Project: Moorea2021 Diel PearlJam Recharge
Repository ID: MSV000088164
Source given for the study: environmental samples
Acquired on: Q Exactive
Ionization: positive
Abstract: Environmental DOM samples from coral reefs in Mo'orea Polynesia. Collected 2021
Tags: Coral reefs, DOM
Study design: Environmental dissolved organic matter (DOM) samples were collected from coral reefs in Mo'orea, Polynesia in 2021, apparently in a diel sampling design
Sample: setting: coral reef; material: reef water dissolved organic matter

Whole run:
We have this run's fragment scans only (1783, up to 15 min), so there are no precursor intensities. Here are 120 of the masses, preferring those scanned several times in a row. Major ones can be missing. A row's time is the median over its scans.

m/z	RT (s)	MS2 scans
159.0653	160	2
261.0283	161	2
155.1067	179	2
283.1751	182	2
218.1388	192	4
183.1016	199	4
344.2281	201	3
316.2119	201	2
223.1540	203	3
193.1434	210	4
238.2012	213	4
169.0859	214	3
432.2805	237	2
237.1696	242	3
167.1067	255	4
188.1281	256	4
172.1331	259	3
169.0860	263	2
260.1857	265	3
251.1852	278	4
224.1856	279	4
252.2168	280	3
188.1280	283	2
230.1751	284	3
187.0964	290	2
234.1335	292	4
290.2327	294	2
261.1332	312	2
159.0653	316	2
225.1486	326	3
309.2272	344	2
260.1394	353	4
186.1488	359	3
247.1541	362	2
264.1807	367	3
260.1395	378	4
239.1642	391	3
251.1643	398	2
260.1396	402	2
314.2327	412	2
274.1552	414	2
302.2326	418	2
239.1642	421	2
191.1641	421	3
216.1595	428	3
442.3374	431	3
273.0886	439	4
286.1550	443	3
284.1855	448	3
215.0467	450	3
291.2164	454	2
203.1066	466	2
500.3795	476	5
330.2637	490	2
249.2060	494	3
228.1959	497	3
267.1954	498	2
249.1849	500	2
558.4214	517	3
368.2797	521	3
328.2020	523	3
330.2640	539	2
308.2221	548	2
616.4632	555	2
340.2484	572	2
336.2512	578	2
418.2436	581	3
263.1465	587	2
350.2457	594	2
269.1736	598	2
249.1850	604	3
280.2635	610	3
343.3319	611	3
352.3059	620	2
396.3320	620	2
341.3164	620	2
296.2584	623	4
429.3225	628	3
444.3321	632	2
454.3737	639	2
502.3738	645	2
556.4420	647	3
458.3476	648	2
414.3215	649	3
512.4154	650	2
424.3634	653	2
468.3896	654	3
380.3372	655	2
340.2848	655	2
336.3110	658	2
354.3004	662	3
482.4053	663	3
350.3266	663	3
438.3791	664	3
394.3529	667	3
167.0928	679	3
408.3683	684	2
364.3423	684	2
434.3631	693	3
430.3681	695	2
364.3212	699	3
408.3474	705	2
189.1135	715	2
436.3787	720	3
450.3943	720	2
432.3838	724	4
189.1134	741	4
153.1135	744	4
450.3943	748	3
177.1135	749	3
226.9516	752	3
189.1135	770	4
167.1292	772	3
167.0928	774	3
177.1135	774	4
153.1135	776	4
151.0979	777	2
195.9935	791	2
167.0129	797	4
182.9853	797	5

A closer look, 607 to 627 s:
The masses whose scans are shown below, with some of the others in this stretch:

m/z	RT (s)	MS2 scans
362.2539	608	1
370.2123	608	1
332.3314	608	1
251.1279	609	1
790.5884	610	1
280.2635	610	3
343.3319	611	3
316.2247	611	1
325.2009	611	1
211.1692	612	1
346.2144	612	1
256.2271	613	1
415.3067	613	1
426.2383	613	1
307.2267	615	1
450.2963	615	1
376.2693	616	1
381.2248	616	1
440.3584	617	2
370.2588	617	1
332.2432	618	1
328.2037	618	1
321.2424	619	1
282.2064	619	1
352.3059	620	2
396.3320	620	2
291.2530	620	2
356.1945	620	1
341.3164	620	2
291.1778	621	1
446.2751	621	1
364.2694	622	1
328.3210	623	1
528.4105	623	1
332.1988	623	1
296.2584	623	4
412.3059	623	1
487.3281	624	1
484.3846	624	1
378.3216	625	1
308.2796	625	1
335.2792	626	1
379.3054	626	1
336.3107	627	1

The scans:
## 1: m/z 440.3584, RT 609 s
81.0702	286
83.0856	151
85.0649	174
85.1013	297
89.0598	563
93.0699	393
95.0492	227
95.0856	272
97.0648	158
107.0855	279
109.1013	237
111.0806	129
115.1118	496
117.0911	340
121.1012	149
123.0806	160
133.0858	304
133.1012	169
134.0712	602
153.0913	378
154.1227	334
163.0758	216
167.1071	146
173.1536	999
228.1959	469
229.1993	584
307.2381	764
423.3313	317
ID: Tentative composition C22H50NO7+. A better scan would help confirm this. Confidence 0.74.
Fragment ions: 81.0702 = C6H9+ | 83.0856 = C6H11+ | 85.0649 = C5H9O+ | 85.1013 = C6H13+ | 89.0598 = C4H9O2+ | 93.0699 = C7H9+ | 95.0492 = C6H7O+ | 95.0856 = C7H11+ | 97.0648 = C6H9O+ | 107.0855 = C8H11+ | 109.1013 = C8H13+ | 111.0806 = C7H11O+ | 115.1118 = C7H15O+ | 117.0911 = C6H13O2+ | 121.1012 = C9H13+ | 123.0806 = C8H11O+ | 133.0858 = C6H13O3+ | 133.1012 = C10H13+ | 153.0913 = C9H13O2+ | 154.1227 = C9H16NO+ | 163.0758 = C10H11O2+ | 167.1071 = C10H15O2+ | 173.1536 = C10H21O2+ | 228.1959 = C13H26NO2+ | 423.3313 = C22H47O7+ (loss of NH3)

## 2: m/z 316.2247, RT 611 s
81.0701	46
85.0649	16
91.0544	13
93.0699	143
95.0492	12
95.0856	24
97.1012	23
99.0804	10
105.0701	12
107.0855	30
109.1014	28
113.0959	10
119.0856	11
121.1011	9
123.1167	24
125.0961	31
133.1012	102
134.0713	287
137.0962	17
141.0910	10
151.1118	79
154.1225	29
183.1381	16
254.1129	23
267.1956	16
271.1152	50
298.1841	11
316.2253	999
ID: Ion formula C18H31NNaO2+; adduct and structure open. This ion alone may not settle the call. Confidence 0.96.
Fragment ions: 81.0701 = C6H9+ | 85.0649 = C5H9O+ | 91.0544 = C7H7+ | 93.0699 = C7H9+ | 95.0492 = C6H7O+ | 95.0856 = C7H11+ | 97.1012 = C7H13+ | 105.0701 = C8H9+ | 107.0855 = C8H11+ | 109.1014 = C8H13+ | 123.1167 = C9H15+ (loss of C9H16NNaO2) | 125.0961 = C8H13O+ (loss of C10H18NNaO) | 133.1012 = C10H13+ (loss of C8H18NNaO2) | 137.0962 = C9H13O+ (loss of C9H18NNaO) | 151.1118 = C10H15O+ (loss of C8H16NNaO) | 154.1225 = C9H16NO+ (loss of C9H15NaO) | 183.1381 = C11H19O2+ (loss of C7H12NNa) | 316.2253 = precursor

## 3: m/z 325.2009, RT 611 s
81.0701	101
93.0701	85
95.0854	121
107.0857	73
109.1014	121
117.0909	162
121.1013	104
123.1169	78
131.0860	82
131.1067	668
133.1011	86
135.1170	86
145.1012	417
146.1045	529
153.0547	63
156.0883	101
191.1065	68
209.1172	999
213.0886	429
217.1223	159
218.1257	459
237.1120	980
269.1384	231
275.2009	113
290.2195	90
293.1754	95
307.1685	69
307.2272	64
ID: Ion C18H29O5+, likely [M+H]+ of C18H28O5; structure open. Confidence 0.86.
Fragment ions: 81.0701 = C6H9+ | 93.0701 = C7H9+ | 95.0854 = C7H11+ | 107.0857 = C8H11+ | 109.1014 = C8H13+ | 117.0909 = C6H13O2+ | 121.1013 = C9H13+ | 123.1169 = C9H15+ | 131.0860 = C10H11+ (loss of C8H18O5) | 131.1067 = C7H15O2+ (loss of C11H14O3) | 133.1011 = C10H13+ (loss of C8H16O5) | 135.1170 = C10H15+ (loss of C8H14O5) | 145.1012 = C11H13+ (loss of C7H16O5) | 153.0547 = C8H9O3+ (loss of C10H20O2) | 191.1065 = C12H15O2+ (loss of C6H14O3) | 209.1172 = C12H17O3+ (loss of C6H12O2) | 237.1120 = C13H17O4+ (loss of C5H12O) | 269.1384 = C14H21O5+ (loss of C4H8) | 293.1754 = C17H25O4+ (loss of CH4O)

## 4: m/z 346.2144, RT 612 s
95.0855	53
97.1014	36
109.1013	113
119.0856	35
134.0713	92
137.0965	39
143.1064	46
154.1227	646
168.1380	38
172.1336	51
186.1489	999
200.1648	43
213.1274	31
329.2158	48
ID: Small ions: 172.1336 C9H18NO2+, 154.1227 C9H16NO+, 134.0713 C7H8N3+, 109.1013 C8H13+, 95.0855 C7H11+.

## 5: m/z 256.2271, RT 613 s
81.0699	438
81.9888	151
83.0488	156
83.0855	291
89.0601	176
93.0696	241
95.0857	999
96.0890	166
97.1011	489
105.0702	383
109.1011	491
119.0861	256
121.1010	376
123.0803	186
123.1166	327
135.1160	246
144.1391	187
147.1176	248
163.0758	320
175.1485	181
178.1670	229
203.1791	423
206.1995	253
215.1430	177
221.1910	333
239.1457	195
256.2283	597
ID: Ion C15H30NO2+, likely [M+NH4]+ of C15H26O2; structure open. Confidence 0.84.
Fragment ions: 81.0699 = C6H9+ (loss of C9H21NO2) | 83.0488 = C5H7O+ (loss of C10H23NO) | 83.0855 = C6H11+ (loss of C9H19NO2) | 93.0696 = C7H9+ | 95.0857 = C7H11+ (loss of C8H19NO2) | 97.1011 = C7H13+ (loss of C8H17NO2) | 105.0702 = C8H9+ | 109.1011 = C8H13+ (loss of C7H17NO2) | 119.0861 = C9H11+ | 121.1010 = C9H13+ | 123.0803 = C8H11O+ | 123.1166 = C9H15+ (loss of C6H15NO2) | 135.1160 = C10H15+ | 175.1485 = C13H19+ | 203.1791 = C15H23+ (loss of 2 H2O + NH3) | 221.1910 = C15H25O+ (loss of H2O + NH3) | 256.2283 = precursor

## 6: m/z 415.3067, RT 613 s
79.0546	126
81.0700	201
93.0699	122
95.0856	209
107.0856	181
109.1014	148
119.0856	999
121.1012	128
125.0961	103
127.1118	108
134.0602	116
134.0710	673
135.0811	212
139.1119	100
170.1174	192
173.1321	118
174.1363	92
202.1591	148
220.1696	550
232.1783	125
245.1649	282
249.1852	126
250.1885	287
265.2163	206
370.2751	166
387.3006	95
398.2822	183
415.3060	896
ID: Tentative composition C24H39N4O2+. Confidence 0.80.
Ranked candidates for C24H38N4O2 [M+H]+: Cc1nnn(CC(=O)C2CCC3C4CCC5CC(C)(O)CCC5(C)C4CCC23C)n1, p=0.19 | C=C(Cn1ncnn1)C1CCC2C3CCC4CC(O)(COC)CCC4C3CCC12C, p=0.06 | Cc1nnnn1CC(=O)C1CCC2C3CCC4CC(C)(O)CCC4(C)C3CCC12C, p=0.05 | other, p=0.70
Fragment ions: 79.0546 = C6H7+ | 81.0700 = C6H9+ | 93.0699 = C7H9+ | 95.0856 = C7H11+ | 107.0856 = C8H11+ | 109.1014 = C8H13+ | 119.0856 = C9H11+ | 121.1012 = C9H13+ | 125.0961 = C8H13O+ | 127.1118 = C8H15O+ | 134.0602 = C8H8NO+ | 134.0710 = C7H8N3+ | 135.0811 = C9H11O+ | 139.1119 = C9H15O+ | 170.1174 = C9H16NO2+ | 173.1321 = C13H17+ | 202.1591 = C14H20N+ | 220.1696 = C14H22NO+ (loss of C10H17N3O) | 245.1649 = C15H21N2O+ (loss of C9H18N2O) | 249.1852 = C16H25O2+ (loss of C8H14N4) | 265.2163 = C17H29O2+ (loss of C7H10N4) | 415.3060 = precursor

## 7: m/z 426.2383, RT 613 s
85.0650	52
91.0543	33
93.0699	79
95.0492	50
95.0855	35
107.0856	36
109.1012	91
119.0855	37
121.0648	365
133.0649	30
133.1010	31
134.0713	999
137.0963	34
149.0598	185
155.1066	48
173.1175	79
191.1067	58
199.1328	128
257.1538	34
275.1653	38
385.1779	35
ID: Small ions: 173.1175 C9H17O3+, 134.0713 C7H8N3+, 121.0648 C8H9O+, 109.1012 C8H13+, 93.0699 C7H9+, 85.0650 C5H9O+. Tentative formulas, best first: C24H32N3O4+ 0.29.

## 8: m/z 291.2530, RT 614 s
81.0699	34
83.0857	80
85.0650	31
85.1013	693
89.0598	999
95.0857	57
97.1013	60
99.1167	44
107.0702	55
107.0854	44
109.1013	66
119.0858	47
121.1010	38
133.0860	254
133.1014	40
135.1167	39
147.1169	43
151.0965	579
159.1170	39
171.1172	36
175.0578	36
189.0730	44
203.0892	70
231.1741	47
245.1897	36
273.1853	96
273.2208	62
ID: Ion C16H35O4+, likely [M+H]+ of C16H34O4; structure open. Confidence 0.95.
Fragment ions: 83.0857 = C6H11+ | 85.1013 = C6H13+ | 95.0857 = C7H11+ | 97.1013 = C7H13+ | 99.1167 = C7H15+ (loss of C9H20O4) | 107.0702 = C4H11O3+ (loss of C12H24O) | 107.0854 = C8H11+ | 109.1013 = C8H13+ | 119.0858 = C9H11+ | 133.1014 = C10H13+ | 147.1169 = C11H15+ | 151.0965 = C6H15O4+ (loss of C10H20)

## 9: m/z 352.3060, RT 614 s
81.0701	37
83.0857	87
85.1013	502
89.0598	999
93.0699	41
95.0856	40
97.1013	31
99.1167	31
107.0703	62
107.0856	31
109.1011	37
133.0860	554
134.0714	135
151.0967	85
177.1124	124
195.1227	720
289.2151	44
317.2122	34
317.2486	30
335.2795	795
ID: Ion C18H42NO5+, likely [M+NH4]+ of C18H38O5; structure open. Confidence 0.97.
Ranked candidates for C18H38O5 [M+NH4]+: 2-[2-[2-(2-decoxyethoxy)ethoxy]ethoxy]ethanol, CCCCCCCCCCOCCOCCOCCOCCO, p=0.37 | 2-[2-[2-[2-(8-methylnonoxy)ethoxy]ethoxy]ethoxy]ethanol, CC(C)CCCCCCCOCCOCCOCCOCCO, p=0.05 | other, p=0.58
Fragment ions: 83.0857 = C6H11+ | 85.1013 = C6H13+ | 93.0699 = C7H9+ | 95.0856 = C7H11+ | 107.0703 = C4H11O3+ | 151.0967 = C6H15O4+ | 195.1227 = C8H19O5+ (loss of C10H23N) | 335.2795 = C18H39O5+ (loss of NH3)

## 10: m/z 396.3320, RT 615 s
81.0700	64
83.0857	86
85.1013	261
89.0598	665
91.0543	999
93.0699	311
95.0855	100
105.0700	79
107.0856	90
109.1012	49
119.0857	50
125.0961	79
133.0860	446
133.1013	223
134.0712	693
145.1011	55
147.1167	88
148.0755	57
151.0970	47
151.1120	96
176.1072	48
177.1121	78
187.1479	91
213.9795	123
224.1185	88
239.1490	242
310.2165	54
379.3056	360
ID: Tentative composition C20H46NO6+. Confidence 0.58.
Ranked candidates for C20H42O6 [M+NH4]+: 2-[2-[2-[2-(2-decoxyethoxy)ethoxy]ethoxy]ethoxy]ethanol, CCCCCCCCCCOCCOCCOCCOCCOCCO, p=0.29 | CC(C)CCCCCCCOCCOCCOCCOCCOCCO, p=0.04 | other, p=0.67
Fragment ions: 81.0700 = C6H9+ | 83.0857 = C6H11+ | 85.1013 = C6H13+ | 89.0598 = C4H9O2+ | 91.0543 = C7H7+ | 93.0699 = C7H9+ | 95.0855 = C7H11+ | 105.0700 = C8H9+ | 107.0856 = C8H11+ | 109.1012 = C8H13+ | 119.0857 = C9H11+ | 125.0961 = C8H13O+ | 133.0860 = C6H13O3+ | 133.1013 = C10H13+ | 145.1011 = C11H13+ | 147.1167 = C11H15+ | 151.0970 = C6H15O4+ | 151.1120 = C10H15O+ | 177.1121 = C8H17O4+ | 187.1479 = C14H19+ | 239.1490 = C10H23O6+ (loss of C10H23N) | 379.3056 = C20H43O6+ (loss of NH3)

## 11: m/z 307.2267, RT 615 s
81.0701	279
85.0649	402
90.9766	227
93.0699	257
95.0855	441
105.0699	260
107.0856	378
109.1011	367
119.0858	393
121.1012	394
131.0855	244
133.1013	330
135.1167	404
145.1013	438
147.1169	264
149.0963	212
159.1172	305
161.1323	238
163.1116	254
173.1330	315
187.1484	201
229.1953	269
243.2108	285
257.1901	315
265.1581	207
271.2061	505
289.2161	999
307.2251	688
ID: Ion formula C19H31O3+; adduct and structure open. Confidence 1.00.
Ranked candidates for C19H30O3 [M+H]+: Oxandrolone, CC12COC(=O)CC1CCC1C2CCC2(C)C1CCC2(C)O, p=0.44 | other, p=0.56
Fragment ions: 81.0701 = C6H9+ | 85.0649 = C5H9O+ | 93.0699 = C7H9+ | 95.0855 = C7H11+ | 105.0699 = C8H9+ | 107.0856 = C8H11+ | 109.1011 = C8H13+ (loss of C11H18O3) | 119.0858 = C9H11+ (loss of C10H20O3) | 121.1012 = C9H13+ (loss of C10H18O3) | 131.0855 = C10H11+ (loss of C9H20O3) | 133.1013 = C10H13+ (loss of C9H18O3) | 135.1167 = C10H15+ (loss of C9H16O3) | 145.1013 = C11H13+ (loss of C8H18O3) | 147.1169 = C11H15+ (loss of C8H16O3) | 149.0963 = C10H13O+ (loss of C9H18O2) | 159.1172 = C12H15+ (loss of C7H16O3) | 161.1323 = C12H17+ (loss of C7H14O3) | 163.1116 = C11H15O+ (loss of C8H16O2) | 173.1330 = C13H17+ (loss of C6H14O3) | 187.1484 = C14H19+ (loss of C5H12O3) | 229.1953 = C17H25+ (loss of C2H6O3) | 243.2108 = C18H27+ (loss of CH2O2 + H2O) | 257.1901 = C18H25O+ | 271.2061 = C19H27O+ (loss of 2 H2O) | 289.2161 = C19H29O2+ (loss of H2O) | 307.2251 = precursor

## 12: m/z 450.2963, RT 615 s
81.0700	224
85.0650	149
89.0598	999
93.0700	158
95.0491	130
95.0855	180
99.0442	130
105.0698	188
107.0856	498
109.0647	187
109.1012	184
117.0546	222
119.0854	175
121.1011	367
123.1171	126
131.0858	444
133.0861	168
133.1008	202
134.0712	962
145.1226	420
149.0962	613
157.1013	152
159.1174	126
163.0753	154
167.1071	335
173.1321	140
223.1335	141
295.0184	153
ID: Tentative composition C24H40N3O5+. Confidence 0.60.
Fragment ions: 81.0700 = C6H9+ | 85.0650 = C5H9O+ | 93.0700 = C7H9+ | 95.0491 = C6H7O+ | 95.0855 = C7H11+ | 99.0442 = C5H7O2+ | 105.0698 = C8H9+ | 107.0856 = C8H11+ | 109.0647 = C7H9O+ | 109.1012 = C8H13+ | 117.0546 = C5H9O3+ | 119.0854 = C9H11+ | 121.1011 = C9H13+ | 123.1171 = C9H15+ | 131.0858 = C10H11+ | 133.1008 = C10H13+ | 134.0712 = C7H8N3+ | 145.1226 = C8H17O2+ | 149.0962 = C10H13O+ | 157.1013 = C12H13+ | 159.1174 = C12H15+ | 163.0753 = C10H11O2+ | 167.1071 = C10H15O2+ | 173.1321 = C13H17+ | 223.1335 = C13H19O3+

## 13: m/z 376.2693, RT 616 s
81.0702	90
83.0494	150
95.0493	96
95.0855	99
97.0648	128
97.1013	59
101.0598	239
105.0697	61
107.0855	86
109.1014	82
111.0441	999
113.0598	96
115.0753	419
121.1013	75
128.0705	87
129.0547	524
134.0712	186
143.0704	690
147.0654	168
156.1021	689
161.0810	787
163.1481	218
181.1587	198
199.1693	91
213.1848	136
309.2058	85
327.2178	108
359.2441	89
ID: Ion formula C19H38NO6+; adduct and structure open. Confidence 1.00.
Fragment ions: 81.0702 = C6H9+ | 83.0494 = C5H7O+ | 95.0493 = C6H7O+ | 95.0855 = C7H11+ | 97.0648 = C6H9O+ | 97.1013 = C7H13+ | 101.0598 = C5H9O2+ | 105.0697 = C8H9+ | 107.0855 = C8H11+ | 109.1014 = C8H13+ | 111.0441 = C6H7O2+ | 113.0598 = C6H9O2+ | 115.0753 = C6H11O2+ | 121.1013 = C9H13+ | 129.0547 = C6H9O3+ | 143.0704 = C7H11O3+ | 147.0654 = C6H11O4+ | 156.1021 = C8H14NO2+ | 161.0810 = C7H13O4+ | 163.1481 = C12H19+ | 181.1587 = C12H21O+ (loss of C7H17NO5) | 199.1693 = C12H23O2+ (loss of C7H15NO4) | 213.1848 = C13H25O2+ (loss of C6H13NO4) | 309.2058 = C18H29O4+ | 327.2178 = C18H31O5+ | 359.2441 = C19H35O6+ (loss of NH3)

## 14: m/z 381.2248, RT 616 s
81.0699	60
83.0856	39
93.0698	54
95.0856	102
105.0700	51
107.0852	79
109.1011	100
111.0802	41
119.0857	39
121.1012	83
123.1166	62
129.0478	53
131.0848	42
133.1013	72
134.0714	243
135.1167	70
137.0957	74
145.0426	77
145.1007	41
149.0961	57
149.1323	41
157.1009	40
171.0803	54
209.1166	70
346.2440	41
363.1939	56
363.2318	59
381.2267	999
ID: Ion C19H34NaO6+, likely [M+Na]+ of C19H34O6; structure open. This ion alone may not settle the call. Confidence 0.91.
Fragment ions: 81.0699 = C6H9+ | 83.0856 = C6H11+ | 93.0698 = C7H9+ | 95.0856 = C7H11+ | 105.0700 = C8H9+ | 107.0852 = C8H11+ | 109.1011 = C8H13+ | 111.0802 = C7H11O+ | 119.0857 = C9H11+ | 121.1012 = C9H13+ | 123.1166 = C9H15+ | 131.0848 = C10H11+ | 133.1013 = C10H13+ | 135.1167 = C10H15+ | 137.0957 = C9H13O+ | 145.1007 = C11H13+ | 149.0961 = C10H13O+ | 149.1323 = C11H17+ | 157.1009 = C12H13+ | 171.0803 = C12H11O+ | 209.1166 = C12H17O3+ | 381.2267 = precursor

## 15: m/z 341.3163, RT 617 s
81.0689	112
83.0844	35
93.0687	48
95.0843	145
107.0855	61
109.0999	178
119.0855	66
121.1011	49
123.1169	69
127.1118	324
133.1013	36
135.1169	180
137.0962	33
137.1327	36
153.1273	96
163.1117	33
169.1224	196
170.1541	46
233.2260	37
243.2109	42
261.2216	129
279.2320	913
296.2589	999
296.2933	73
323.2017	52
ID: Tentative composition C20H41N2O2+. This ion alone may not settle the call. Confidence 0.88.
Fragment ions: 107.0855 = C8H11+ | 119.0855 = C9H11+ | 121.1011 = C9H13+ | 123.1169 = C9H15+ | 127.1118 = C8H15O+ | 135.1169 = C10H15+ | 153.1273 = C10H17O+ (loss of C10H24N2O) | 169.1224 = C10H17O2+ (loss of C10H24N2) | 170.1541 = C10H20NO+ (loss of C10H21NO) | 296.2589 = C18H34NO2+ (loss of C2H7N)

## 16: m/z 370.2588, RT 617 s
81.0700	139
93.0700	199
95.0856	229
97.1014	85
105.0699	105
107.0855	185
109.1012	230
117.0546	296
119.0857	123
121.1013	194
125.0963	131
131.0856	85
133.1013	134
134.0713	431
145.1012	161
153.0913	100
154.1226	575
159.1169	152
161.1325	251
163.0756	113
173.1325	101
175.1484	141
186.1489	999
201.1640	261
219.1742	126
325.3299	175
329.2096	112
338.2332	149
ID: Tentative composition C20H36NO5+. Confidence 0.86.
Fragment ions: 81.0700 = C6H9+ | 93.0700 = C7H9+ | 95.0856 = C7H11+ | 97.1014 = C7H13+ | 105.0699 = C8H9+ | 107.0855 = C8H11+ | 109.1012 = C8H13+ | 117.0546 = C5H9O3+ | 119.0857 = C9H11+ | 121.1013 = C9H13+ | 125.0963 = C8H13O+ | 131.0856 = C10H11+ | 133.1013 = C10H13+ | 145.1012 = C11H13+ | 153.0913 = C9H13O2+ | 154.1226 = C9H16NO+ | 159.1169 = C12H15+ | 161.1325 = C12H17+ | 163.0756 = C10H11O2+ | 173.1325 = C13H17+ | 175.1484 = C13H19+ (loss of C7H17NO5) | 186.1489 = C10H20NO2+ (loss of C10H16O3) | 201.1640 = C15H21+ | 219.1742 = C15H23O+ (loss of C5H13NO4) | 338.2332 = C19H32NO4+ (loss of CH4O)

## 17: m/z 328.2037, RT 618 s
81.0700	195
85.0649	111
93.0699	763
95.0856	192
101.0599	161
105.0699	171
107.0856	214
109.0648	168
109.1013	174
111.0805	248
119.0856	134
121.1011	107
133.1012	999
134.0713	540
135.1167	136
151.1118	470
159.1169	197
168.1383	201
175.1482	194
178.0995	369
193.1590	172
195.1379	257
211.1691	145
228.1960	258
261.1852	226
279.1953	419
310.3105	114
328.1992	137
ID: Small ions: 168.1383 C10H18NO+, 159.1169 C12H15+, 151.1118 C10H15O+, 135.1167 C10H15+, 134.0713 C7H8N3+, 133.1012 C10H13+, 121.1011 C9H13+, 119.0856 C9H11+, 111.0805 C7H11O+, 109.1013 C8H13+, 109.0648 C7H9O+, 107.0856 C8H11+, 105.0699 C8H9+, 101.0599 C5H9O2+, 95.0856 C7H11+, 93.0699 C7H9+, 85.0649 C5H9O+, 81.0700 C6H9+.

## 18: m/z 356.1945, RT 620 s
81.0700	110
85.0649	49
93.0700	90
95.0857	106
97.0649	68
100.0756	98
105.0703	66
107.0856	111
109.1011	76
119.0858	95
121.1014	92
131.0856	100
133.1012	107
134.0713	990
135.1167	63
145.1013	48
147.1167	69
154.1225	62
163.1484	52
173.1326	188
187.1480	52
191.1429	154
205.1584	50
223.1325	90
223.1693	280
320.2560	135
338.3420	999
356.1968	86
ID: Small ions: 173.1326 C13H17+, 163.1484 C12H19+, 154.1225 C9H16NO+, 147.1167 C11H15+, 135.1167 C10H15+, 134.0713 C7H8N3+, 133.1012 C10H13+, 131.0856 C10H11+, 121.1014 C9H13+, 119.0858 C9H11+, 109.1011 C8H13+, 107.0856 C8H11+, 105.0703 C8H9+, 100.0756 C5H10NO+, 97.0649 C6H9O+, 95.0857 C7H11+, 93.0700 C7H9+, 81.0700 C6H9+.

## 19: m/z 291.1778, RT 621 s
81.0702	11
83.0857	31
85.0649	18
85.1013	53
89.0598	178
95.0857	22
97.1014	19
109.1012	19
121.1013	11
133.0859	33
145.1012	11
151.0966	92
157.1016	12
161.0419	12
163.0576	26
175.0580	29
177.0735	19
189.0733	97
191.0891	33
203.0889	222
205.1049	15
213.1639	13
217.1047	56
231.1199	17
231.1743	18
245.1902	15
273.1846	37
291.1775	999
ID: Tentative composition C18H27OS+. A better scan would help confirm this. Confidence 0.88.
Fragment ions: 81.0702 = C6H9+ | 83.0857 = C6H11+ | 85.0649 = C5H9O+ | 85.1013 = C6H13+ | 95.0857 = C7H11+ (loss of C11H16OS) | 97.1014 = C7H13+ (loss of C11H14OS) | 109.1012 = C8H13+ (loss of C10H14OS) | 121.1013 = C9H13+ (loss of C9H14OS) | 145.1012 = C11H13+ (loss of C7H14OS) | 157.1016 = C12H13+ (loss of C6H14OS) | 161.0419 = C10H9S+ (loss of C8H18O) | 163.0576 = C10H11S+ (loss of C8H16O) | 175.0580 = C11H11S+ (loss of C7H16O) | 177.0735 = C11H13S+ (loss of C7H14O) | 189.0733 = C12H13S+ (loss of C6H14O) | 191.0891 = C12H15S+ (loss of C6H12O) | 203.0889 = C13H15S+ (loss of C5H12O) | 205.1049 = C13H17S+ (loss of C5H10O) | 213.1639 = C16H21+ (loss of C2H6OS) | 217.1047 = C14H17S+ (loss of C4H10O) | 231.1199 = C15H19S+ (loss of C3H8O) | 231.1743 = C16H23O+ (loss of C2H4S) | 245.1902 = C17H25O+ (loss of CH2S) | 291.1775 = precursor

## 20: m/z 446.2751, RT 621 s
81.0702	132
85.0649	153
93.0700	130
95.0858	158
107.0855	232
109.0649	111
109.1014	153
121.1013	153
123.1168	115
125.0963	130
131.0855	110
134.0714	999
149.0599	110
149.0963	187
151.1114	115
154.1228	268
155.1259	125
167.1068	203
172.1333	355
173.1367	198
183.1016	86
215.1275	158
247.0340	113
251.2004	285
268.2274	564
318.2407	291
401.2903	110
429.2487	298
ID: Tentative composition C22H40NO8+. Confidence 0.58.
Fragment ions: 81.0702 = C6H9+ | 85.0649 = C5H9O+ | 93.0700 = C7H9+ | 95.0858 = C7H11+ | 107.0855 = C8H11+ | 109.0649 = C7H9O+ | 109.1014 = C8H13+ | 121.1013 = C9H13+ | 123.1168 = C9H15+ | 125.0963 = C8H13O+ | 131.0855 = C10H11+ | 149.0599 = C9H9O2+ | 149.0963 = C10H13O+ | 151.1114 = C10H15O+ | 154.1228 = C9H16NO+ | 167.1068 = C10H15O2+ | 172.1333 = C9H18NO2+ | 183.1016 = C10H15O3+ | 215.1275 = C11H19O4+ | 251.2004 = C16H27O2+ (loss of C6H13NO6) | 268.2274 = C16H30NO2+ (loss of C6H10O6) | 429.2487 = C22H37O8+ (loss of NH3)

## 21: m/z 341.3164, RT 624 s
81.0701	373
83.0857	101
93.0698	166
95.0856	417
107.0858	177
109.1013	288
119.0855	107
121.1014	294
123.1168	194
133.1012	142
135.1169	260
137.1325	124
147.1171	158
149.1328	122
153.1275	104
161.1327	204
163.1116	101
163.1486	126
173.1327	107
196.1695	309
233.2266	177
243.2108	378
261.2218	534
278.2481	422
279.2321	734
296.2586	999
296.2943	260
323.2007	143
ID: Tentative composition C20H41N2O2+. This ion alone may not settle the call. Confidence 0.59.
Fragment ions: 81.0701 = C6H9+ | 83.0857 = C6H11+ | 93.0698 = C7H9+ | 95.0856 = C7H11+ | 107.0858 = C8H11+ | 109.1013 = C8H13+ | 119.0855 = C9H11+ | 121.1014 = C9H13+ | 123.1168 = C9H15+ | 133.1012 = C10H13+ | 135.1169 = C10H15+ | 137.1325 = C10H17+ | 147.1171 = C11H15+ | 149.1328 = C11H17+ | 153.1275 = C10H17O+ (loss of C10H24N2O) | 161.1327 = C12H17+ | 163.1116 = C11H15O+ | 163.1486 = C12H19+ | 173.1327 = C13H17+ | 196.1695 = C12H22NO+ (loss of C8H19NO) | 233.2266 = C17H29+ | 278.2481 = C18H32NO+ | 296.2586 = C18H34NO2+ (loss of C2H7N) | 296.2943 = C19H38NO+ (loss of CH3NO)

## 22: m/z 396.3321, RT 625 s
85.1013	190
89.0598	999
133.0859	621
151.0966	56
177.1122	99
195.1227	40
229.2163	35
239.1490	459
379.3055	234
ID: Tentatively 2-[2-[2-[2-(2-decoxyethoxy)ethoxy]ethoxy]ethoxy]ethanol, CCCCCCCCCCOCCOCCOCCOCCOCCO or a related isomer (C20H42O6, [M+NH4]+). Confidence 0.51. Likely class: Organooxygen compounds.
Fragment ions: 85.1013 = C6H13+ | 89.0598 = C4H9O2+ | 133.0859 = C6H13O3+ | 151.0966 = C6H15O4+ | 177.1122 = C8H17O4+ | 239.1490 = C10H23O6+ (loss of C10H23N) | 379.3055 = C20H43O6+ (loss of NH3)

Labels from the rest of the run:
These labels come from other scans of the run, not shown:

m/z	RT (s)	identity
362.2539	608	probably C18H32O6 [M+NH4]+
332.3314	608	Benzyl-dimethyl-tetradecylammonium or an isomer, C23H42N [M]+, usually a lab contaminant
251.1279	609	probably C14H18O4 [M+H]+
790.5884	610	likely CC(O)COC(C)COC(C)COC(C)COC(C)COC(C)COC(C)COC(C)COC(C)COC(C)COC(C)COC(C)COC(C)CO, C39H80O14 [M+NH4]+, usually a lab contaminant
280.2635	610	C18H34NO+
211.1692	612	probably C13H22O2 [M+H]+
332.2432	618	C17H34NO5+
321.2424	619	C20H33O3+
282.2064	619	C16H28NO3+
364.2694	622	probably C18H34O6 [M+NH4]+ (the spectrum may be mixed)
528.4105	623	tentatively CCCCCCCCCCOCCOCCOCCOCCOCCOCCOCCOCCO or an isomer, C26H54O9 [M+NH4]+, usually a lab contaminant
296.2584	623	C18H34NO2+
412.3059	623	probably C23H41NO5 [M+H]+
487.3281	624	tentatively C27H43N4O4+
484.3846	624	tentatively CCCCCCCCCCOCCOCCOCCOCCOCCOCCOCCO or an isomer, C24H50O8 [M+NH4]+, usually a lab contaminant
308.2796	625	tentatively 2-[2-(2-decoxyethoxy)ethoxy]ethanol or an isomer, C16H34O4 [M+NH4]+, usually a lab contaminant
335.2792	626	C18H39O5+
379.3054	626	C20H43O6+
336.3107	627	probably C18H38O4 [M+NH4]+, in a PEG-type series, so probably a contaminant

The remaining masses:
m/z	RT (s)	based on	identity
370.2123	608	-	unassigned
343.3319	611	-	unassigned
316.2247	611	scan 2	probably C18H31NNaO2+
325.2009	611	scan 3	probably C18H28O5 [M+H]+
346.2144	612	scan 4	unassigned
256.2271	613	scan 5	probably C15H26O2 [M+NH4]+
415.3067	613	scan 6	tentatively C24H39N4O2+
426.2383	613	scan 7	unassigned
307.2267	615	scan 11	C19H31O3+
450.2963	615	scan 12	tentatively C24H40N3O5+
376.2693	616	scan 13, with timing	probably [M+NH4]+ of the molecule that gives 381.2248 (C19H34O6)
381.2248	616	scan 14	probably C19H34O6 [M+Na]+
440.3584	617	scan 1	tentatively C22H50NO7+, in a PEG-type series, so probably a contaminant
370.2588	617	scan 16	tentatively C20H36NO5+
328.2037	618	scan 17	unassigned
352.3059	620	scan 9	probably C18H38O5 [M+NH4]+, in a PEG-type series, so probably a contaminant
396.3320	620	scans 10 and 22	tentatively 2-[2-[2-[2-(2-decoxyethoxy)ethoxy]ethoxy]ethoxy]ethanol or an isomer, C20H42O6 [M+NH4]+, usually a lab contaminant
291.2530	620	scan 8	probably C16H34O4 [M+H]+
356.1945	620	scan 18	unassigned
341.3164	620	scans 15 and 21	tentatively C20H41N2O2+
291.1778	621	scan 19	tentatively C18H27OS+
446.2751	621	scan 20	tentatively C22H40NO8+
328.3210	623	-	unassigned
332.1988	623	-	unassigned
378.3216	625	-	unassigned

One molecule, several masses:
- At 616 s, 2 masses probably come from one molecule, C19H34O6: 381.2248 [M+Na]+ and 376.2693 [M+NH4]+.